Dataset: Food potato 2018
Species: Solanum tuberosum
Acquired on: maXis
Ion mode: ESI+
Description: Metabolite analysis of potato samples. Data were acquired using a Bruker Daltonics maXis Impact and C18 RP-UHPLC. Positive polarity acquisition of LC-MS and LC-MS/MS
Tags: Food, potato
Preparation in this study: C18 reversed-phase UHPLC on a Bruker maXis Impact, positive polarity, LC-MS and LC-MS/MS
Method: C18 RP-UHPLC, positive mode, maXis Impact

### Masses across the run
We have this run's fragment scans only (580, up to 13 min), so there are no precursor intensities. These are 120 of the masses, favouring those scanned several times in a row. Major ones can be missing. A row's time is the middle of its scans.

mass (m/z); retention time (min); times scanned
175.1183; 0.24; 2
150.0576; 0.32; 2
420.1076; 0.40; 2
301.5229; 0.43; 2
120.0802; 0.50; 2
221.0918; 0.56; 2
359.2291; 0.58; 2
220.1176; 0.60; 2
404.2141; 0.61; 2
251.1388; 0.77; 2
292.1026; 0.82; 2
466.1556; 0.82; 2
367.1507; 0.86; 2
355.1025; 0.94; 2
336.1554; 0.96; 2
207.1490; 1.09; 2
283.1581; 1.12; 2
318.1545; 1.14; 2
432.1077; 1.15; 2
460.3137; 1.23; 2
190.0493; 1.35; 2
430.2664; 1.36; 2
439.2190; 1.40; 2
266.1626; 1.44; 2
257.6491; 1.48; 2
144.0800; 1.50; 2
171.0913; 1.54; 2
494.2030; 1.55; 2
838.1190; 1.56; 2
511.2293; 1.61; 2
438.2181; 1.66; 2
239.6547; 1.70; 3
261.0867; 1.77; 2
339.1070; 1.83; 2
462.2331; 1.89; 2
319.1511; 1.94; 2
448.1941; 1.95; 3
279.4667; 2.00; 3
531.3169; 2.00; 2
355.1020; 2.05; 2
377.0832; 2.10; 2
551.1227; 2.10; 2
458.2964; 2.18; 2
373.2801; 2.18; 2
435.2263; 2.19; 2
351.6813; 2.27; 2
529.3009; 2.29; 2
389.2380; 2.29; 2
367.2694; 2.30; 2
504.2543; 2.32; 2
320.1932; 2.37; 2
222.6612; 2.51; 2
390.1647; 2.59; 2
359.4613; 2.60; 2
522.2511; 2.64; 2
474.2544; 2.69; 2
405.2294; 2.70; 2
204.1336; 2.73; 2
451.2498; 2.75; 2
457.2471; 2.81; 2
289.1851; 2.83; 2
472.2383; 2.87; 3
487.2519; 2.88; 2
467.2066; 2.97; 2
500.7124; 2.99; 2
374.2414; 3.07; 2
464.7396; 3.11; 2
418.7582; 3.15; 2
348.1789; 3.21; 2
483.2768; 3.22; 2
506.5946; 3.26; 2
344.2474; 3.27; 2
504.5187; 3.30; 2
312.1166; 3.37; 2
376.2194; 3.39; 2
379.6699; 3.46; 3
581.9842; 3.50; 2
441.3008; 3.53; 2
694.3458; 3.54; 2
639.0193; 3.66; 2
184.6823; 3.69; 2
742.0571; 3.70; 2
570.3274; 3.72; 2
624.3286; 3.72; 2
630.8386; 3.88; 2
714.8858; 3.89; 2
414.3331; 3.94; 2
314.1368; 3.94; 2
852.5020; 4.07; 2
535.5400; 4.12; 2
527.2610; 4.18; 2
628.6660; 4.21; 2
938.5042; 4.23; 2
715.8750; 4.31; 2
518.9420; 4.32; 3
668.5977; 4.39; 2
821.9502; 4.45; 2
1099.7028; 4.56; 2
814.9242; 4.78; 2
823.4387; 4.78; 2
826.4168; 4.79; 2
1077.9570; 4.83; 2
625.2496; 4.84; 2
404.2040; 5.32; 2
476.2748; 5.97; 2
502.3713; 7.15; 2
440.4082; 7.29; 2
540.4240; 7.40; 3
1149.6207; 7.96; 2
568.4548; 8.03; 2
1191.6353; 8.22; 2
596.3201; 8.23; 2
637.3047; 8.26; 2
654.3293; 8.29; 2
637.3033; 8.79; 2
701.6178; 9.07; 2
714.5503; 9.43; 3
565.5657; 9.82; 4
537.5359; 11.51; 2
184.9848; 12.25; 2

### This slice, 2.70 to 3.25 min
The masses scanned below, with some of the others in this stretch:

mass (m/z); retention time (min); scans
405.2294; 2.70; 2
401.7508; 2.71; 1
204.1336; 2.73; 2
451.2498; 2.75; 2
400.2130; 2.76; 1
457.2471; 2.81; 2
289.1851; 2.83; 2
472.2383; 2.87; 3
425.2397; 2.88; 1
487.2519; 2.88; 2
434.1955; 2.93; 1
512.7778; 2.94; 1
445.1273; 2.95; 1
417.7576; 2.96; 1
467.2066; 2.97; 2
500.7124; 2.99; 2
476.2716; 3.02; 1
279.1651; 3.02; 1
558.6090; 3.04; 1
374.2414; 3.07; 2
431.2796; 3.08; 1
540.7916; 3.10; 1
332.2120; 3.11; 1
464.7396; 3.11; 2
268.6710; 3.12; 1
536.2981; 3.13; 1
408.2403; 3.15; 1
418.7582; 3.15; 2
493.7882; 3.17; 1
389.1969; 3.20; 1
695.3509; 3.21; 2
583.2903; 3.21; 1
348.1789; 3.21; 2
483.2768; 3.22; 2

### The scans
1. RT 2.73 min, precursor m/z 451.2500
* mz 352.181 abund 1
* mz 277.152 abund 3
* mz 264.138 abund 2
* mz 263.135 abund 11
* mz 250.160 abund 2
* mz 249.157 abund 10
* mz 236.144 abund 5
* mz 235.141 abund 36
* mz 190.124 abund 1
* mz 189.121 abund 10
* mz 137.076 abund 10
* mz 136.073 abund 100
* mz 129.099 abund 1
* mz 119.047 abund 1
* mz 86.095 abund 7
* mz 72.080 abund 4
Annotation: C22H35N4O6+; most likely C22H34N4O6 as [M+H]+. No structure assigned. (p = 1.00). Likely class: Polypeptides.
Peak formulas, by exact mass: 86.095 = C5H12N+; 249.157 = C14H21N2O2+

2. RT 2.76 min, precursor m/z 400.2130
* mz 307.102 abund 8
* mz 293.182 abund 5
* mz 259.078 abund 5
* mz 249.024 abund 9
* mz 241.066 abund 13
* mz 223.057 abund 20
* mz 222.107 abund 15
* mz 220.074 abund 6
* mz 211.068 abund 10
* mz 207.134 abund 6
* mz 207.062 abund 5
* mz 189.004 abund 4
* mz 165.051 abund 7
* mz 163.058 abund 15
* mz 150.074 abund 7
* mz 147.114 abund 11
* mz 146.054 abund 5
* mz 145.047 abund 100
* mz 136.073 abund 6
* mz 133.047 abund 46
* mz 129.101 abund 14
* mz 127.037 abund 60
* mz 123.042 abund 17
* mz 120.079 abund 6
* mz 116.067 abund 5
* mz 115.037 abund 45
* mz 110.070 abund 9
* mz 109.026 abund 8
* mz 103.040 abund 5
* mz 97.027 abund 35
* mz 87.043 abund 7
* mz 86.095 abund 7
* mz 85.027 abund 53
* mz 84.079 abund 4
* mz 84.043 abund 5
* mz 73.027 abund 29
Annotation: C16H34NO10+; most likely C16H30O10 as [M+NH4]+. No structure assigned. (p = 0.84). Likely class: Fatty Acyls. This scan alone may not settle the call.
Peak formulas, by exact mass: 73.027 = C3H5O2+; 85.027 = C4H5O2+; 87.043 = C4H7O2+; 97.027 = C5H5O2+; 115.037 = C5H7O3+; 133.047 = C5H9O4+; 150.074 = C5H12NO4+; 163.058 = C6H11O5+
Candidates for C16H30O10 [M+NH4]+, with the chance of each: CC(C)CCOC1OC(COC2OCC(O)C(O)C2O)C(O)C(O)C1O: 11%; CCCCCOC1OC(COC2OCC(O)C(O)C2O)C(O)C(O)C1O (in silico): 5%; none of these: 84%

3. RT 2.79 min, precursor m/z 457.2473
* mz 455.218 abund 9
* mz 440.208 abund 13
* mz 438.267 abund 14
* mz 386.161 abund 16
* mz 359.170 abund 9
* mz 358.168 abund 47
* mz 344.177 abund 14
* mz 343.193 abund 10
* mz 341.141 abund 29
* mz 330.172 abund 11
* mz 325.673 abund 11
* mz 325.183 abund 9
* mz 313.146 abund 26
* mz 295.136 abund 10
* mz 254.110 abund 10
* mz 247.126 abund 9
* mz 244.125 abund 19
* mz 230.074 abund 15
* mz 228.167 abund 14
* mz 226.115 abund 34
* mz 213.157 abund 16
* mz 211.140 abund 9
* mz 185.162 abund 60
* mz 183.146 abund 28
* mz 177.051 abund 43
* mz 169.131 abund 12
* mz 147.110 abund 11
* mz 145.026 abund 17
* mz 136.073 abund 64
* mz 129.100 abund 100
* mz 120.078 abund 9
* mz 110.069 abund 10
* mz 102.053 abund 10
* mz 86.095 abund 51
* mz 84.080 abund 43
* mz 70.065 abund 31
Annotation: Fragments with one fitting formula: 102.053 C4H8NO2+, 86.095 C5H12N+, 84.080 C5H10N+, 70.065 C4H8N+. Often a marker: 86.095 (leucine or isoleucine immonium), 84.080 (lysine or pipecolate immonium), 70.065 (proline immonium); isomers are possible. No formula scored well. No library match.

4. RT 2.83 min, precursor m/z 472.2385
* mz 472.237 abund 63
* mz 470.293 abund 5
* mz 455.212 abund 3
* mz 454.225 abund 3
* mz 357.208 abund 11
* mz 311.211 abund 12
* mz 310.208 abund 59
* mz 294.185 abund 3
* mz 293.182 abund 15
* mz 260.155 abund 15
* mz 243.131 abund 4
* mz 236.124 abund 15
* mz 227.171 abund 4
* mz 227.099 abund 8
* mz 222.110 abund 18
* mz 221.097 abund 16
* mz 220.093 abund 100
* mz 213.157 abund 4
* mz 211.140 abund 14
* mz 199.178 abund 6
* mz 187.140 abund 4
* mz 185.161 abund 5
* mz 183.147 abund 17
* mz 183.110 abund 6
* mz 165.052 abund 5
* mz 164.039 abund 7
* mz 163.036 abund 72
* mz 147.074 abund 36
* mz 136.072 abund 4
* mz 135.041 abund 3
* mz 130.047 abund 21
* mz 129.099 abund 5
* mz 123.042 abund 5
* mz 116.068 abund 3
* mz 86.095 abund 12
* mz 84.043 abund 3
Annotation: [M+H]+ of C25H33N3O6; best candidate, uncertain: O=C(C=Cc1ccc(O)c(O)c1)NCCCNCCCCNC(=O)CCc1ccc(O)c(O)c1. (p = 0.60). Likely class: Phenols.
Peak formulas, by exact mass: 86.095 = C5H12N+; 123.042 = C7H7O2+; 183.110 = C9H15N2O2+; 183.147 = C10H19N2O+; 199.178 = C11H23N2O+; 222.110 = C12H16NO3+; 243.131 = C11H19N2O4+; 472.237 = C25H34N3O6+ precursor
Candidates for C25H33N3O6 [M+H]+, with the chance of each: O=C(C=Cc1ccc(O)c(O)c1)NCCCNCCCCNC(=O)CCc1ccc(O)c(O)c1: 60%; none of these: 40%

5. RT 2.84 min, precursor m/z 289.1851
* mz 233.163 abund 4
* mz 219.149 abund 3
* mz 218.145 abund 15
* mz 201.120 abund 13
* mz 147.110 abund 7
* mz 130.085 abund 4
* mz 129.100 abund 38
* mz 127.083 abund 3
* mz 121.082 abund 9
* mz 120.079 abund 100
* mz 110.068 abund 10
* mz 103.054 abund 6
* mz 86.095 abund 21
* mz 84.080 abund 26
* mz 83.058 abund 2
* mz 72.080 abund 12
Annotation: Fragments with one fitting formula: 86.095 C5H12N+, 84.080 C5H10N+, 72.080 C4H10N+. Often a marker: 86.095 (leucine or isoleucine immonium), 84.080 (lysine or pipecolate immonium); isomers are possible. No formula scored well. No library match.

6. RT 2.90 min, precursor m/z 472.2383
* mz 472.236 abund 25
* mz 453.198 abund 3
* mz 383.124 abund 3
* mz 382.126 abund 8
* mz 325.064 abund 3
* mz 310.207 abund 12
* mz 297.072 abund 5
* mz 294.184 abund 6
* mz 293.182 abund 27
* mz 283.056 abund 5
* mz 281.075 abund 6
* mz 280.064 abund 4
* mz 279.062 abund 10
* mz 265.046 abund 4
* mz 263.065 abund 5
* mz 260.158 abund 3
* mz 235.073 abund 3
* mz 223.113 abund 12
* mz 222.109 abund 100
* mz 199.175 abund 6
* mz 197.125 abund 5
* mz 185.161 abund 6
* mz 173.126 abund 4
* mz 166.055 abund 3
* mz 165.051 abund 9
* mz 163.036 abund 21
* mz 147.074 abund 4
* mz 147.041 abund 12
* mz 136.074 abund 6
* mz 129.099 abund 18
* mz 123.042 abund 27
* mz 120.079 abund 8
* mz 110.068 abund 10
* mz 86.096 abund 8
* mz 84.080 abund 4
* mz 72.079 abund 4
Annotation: C25H34N3O6+; most likely C25H33N3O6 as [M+H]+. No structure assigned. This scan alone may not settle the call. (p = 0.76).
Peak formulas, by exact mass: 86.096 = C5H12N+; 123.042 = C7H7O2+; 136.074 = C8H10NO+; 165.051 = C4H9N2O5+; 263.065 = C12H11N2O5+; 281.075 = C12H13N2O6+; 472.236 = C25H34N3O6+ precursor
Candidates for C25H33N3O6 [M+H]+, with the chance of each: O=C(C=Cc1ccc(O)c(O)c1)NCCCCNCCCNC(=O)CCc1ccc(O)c(O)c1: 31%; O=C(C=Cc1ccc(O)c(O)c1)NCCCNCCCCNC(=O)CCc1ccc(O)c(O)c1: 8%; none of these: 61%

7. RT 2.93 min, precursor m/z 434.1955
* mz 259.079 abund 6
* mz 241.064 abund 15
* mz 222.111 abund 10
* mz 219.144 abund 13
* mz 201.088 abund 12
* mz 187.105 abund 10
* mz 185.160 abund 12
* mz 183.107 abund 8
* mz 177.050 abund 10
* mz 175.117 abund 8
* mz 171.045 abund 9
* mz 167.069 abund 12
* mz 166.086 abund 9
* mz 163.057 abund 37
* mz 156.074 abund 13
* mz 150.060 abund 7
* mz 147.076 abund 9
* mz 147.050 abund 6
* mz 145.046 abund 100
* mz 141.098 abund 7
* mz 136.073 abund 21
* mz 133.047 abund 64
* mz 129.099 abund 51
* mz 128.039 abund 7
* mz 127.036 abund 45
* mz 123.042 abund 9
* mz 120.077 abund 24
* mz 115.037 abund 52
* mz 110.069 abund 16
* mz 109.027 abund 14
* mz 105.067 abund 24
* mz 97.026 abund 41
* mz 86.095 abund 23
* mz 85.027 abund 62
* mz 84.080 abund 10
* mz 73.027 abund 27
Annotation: Fragments with one fitting formula: 86.095 C5H12N+, 84.080 C5H10N+, 73.027 C3H5O2+. Often a marker: 86.095 (leucine or isoleucine immonium); isomers are possible. No formula scored well. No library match.

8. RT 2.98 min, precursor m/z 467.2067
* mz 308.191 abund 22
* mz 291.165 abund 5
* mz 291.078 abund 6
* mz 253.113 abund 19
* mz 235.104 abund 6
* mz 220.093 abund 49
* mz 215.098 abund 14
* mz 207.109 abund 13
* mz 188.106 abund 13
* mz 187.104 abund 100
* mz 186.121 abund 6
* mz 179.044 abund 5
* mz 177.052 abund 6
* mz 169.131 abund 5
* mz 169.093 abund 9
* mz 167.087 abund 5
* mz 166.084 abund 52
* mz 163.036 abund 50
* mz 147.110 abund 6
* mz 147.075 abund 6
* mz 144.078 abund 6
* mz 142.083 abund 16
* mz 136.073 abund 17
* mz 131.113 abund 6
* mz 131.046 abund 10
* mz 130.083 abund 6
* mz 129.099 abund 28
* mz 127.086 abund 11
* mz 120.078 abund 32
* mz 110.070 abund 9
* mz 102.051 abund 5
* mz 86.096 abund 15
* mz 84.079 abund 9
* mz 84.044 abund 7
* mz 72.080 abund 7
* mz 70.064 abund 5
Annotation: Fragments with one fitting formula: 147.075 C5H11N2O3+, 86.096 C5H12N+, 84.044 C4H6NO+, 72.080 C4H10N+, 70.064 C4H8N+. No formula scored well. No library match.

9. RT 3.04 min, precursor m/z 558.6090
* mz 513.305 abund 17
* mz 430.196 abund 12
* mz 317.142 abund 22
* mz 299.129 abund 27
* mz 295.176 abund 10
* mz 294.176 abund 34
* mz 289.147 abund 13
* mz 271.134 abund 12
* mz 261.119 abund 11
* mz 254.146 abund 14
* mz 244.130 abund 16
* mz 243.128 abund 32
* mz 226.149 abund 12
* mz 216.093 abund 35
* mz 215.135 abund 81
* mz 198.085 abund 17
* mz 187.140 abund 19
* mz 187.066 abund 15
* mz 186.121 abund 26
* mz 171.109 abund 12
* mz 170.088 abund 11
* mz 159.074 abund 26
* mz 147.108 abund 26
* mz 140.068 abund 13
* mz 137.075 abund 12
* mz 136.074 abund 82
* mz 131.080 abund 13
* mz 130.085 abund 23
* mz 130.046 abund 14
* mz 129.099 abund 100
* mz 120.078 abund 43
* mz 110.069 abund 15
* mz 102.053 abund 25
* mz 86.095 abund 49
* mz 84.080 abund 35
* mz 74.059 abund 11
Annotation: Fragments with one fitting formula: 131.080 C5H11N2O2+, 86.095 C5H12N+, 84.080 C5H10N+, 74.059 C3H8NO+. Often a marker: 86.095 (leucine or isoleucine immonium), 84.080 (lysine or pipecolate immonium); isomers are possible. No formula scored well. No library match.

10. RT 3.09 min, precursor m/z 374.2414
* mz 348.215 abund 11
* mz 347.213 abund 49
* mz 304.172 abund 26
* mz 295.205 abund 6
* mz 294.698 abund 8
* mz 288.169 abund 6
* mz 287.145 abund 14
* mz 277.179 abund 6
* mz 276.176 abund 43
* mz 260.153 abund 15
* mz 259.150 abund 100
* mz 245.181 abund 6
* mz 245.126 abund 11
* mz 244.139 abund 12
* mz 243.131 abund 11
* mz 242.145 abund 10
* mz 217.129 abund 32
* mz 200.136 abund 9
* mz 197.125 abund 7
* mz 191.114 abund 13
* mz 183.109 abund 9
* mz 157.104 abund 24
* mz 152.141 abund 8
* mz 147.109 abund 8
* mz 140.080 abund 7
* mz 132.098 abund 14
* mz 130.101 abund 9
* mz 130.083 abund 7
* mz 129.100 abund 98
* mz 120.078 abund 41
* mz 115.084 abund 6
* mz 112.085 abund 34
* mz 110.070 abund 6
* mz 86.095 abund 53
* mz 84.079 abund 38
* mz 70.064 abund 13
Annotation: Fragments with one fitting formula: 86.095 C5H12N+, 84.079 C5H10N+, 70.064 C4H8N+. Often a marker: 86.095 (leucine or isoleucine immonium), 84.079 (lysine or pipecolate immonium); isomers are possible. No formula scored well. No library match.

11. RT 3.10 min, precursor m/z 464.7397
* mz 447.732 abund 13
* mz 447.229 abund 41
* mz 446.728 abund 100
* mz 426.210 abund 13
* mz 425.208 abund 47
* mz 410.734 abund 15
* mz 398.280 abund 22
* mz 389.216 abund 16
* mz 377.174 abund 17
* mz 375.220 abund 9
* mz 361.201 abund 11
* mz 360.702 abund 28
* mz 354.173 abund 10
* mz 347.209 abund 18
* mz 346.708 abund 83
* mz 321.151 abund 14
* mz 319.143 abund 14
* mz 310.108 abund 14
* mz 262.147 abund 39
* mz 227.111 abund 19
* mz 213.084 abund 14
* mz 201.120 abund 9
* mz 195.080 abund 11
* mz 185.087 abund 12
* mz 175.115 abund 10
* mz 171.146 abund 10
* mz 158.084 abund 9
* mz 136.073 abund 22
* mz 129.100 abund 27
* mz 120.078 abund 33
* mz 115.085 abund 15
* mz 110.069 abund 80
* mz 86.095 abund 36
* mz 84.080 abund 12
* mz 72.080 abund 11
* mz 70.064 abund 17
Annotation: Precursor loses H2O to 446.728. Fragments with one fitting formula: 115.085 C5H11N2O+, 86.095 C5H12N+, 84.080 C5H10N+, 72.080 C4H10N+, 70.064 C4H8N+. Often a marker: 86.095 (leucine or isoleucine immonium), 70.064 (proline immonium); isomers are possible. No formula scored well. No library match.

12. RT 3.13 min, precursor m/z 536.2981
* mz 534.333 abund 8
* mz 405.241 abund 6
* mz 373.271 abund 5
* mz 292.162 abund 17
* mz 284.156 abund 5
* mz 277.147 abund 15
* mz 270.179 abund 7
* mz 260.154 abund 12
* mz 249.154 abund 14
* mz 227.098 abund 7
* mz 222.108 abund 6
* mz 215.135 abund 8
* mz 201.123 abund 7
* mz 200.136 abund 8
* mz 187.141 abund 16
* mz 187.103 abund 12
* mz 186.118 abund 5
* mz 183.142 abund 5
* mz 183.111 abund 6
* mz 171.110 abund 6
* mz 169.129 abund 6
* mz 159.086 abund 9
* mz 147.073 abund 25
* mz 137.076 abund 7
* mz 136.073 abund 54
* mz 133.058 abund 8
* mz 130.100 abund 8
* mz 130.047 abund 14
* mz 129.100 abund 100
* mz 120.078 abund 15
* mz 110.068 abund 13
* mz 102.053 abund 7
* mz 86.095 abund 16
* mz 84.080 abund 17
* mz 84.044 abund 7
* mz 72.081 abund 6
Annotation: Fragments with one fitting formula: 102.053 C4H8NO2+, 86.095 C5H12N+, 84.080 C5H10N+, 84.044 C4H6NO+, 72.081 C4H10N+. Often a marker: 86.095 (leucine or isoleucine immonium), 84.080 (lysine or pipecolate immonium); isomers are possible. No formula scored well. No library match.

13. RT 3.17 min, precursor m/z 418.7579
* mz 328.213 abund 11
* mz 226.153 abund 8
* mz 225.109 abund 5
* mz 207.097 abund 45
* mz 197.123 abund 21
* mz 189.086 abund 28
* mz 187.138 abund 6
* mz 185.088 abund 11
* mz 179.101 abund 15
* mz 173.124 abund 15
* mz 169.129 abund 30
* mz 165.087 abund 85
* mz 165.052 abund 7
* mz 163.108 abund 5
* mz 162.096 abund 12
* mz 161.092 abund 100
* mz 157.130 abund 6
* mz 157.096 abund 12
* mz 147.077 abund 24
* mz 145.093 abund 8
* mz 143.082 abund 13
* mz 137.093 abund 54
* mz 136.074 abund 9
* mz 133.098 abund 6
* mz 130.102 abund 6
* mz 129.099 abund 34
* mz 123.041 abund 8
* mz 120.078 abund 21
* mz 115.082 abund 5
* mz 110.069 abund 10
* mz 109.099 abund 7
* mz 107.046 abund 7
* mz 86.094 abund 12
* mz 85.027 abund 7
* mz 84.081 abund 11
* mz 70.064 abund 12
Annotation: Fragments with one fitting formula: 84.081 C5H10N+, 70.064 C4H8N+. No formula scored well. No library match.

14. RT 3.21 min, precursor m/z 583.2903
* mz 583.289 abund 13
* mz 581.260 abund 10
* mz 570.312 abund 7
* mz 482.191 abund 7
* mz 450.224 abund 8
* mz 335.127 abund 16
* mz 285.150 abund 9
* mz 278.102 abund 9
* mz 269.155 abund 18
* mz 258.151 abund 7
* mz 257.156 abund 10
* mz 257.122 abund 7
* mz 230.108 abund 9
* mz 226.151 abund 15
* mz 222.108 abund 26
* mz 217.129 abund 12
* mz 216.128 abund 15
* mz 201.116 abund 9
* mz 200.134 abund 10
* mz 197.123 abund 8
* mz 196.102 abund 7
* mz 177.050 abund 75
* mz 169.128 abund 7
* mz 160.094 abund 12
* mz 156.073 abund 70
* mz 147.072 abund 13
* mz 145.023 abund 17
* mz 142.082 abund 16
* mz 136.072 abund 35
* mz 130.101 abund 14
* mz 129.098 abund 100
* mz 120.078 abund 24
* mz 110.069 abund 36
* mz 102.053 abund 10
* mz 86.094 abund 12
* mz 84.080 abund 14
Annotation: Fragments with one fitting formula: 102.053 C4H8NO2+, 84.080 C5H10N+. No formula scored well. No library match.

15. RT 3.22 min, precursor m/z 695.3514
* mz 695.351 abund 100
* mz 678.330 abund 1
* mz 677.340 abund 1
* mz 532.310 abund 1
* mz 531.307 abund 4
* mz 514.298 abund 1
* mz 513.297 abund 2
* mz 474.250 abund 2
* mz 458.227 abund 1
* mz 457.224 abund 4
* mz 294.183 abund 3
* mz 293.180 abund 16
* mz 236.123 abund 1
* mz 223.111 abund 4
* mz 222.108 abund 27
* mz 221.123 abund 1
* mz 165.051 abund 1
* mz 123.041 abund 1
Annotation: Formula candidates: C38H51N2O10+ 0.11. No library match.

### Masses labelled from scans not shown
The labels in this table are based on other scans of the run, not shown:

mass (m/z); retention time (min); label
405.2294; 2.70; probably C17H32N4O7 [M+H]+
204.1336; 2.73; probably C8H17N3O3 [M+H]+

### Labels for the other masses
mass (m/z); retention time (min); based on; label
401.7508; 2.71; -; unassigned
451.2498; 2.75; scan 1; probably C22H34N4O6 [M+H]+
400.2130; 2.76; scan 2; probably C16H30O10 [M+NH4]+
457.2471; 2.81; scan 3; unassigned
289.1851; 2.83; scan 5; unassigned
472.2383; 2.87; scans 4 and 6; tentatively O=C(C=Cc1ccc(O)c(O)c1)NCCCNCCCCNC(=O)CCc1ccc(O)c(O)c1, C25H33N3O6 [M+H]+
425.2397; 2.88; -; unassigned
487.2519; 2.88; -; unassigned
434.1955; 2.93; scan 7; unassigned
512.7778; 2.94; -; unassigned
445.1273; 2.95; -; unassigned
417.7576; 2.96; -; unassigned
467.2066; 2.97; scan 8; unassigned
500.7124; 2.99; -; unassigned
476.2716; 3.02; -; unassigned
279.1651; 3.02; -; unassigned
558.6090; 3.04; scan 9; unassigned
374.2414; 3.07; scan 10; unassigned
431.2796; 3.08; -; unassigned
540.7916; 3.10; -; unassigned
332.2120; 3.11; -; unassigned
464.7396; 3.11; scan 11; unassigned
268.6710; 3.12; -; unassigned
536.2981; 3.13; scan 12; unassigned
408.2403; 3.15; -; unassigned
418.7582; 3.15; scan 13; unassigned
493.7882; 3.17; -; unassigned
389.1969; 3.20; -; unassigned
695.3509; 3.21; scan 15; unassigned
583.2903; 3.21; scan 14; unassigned
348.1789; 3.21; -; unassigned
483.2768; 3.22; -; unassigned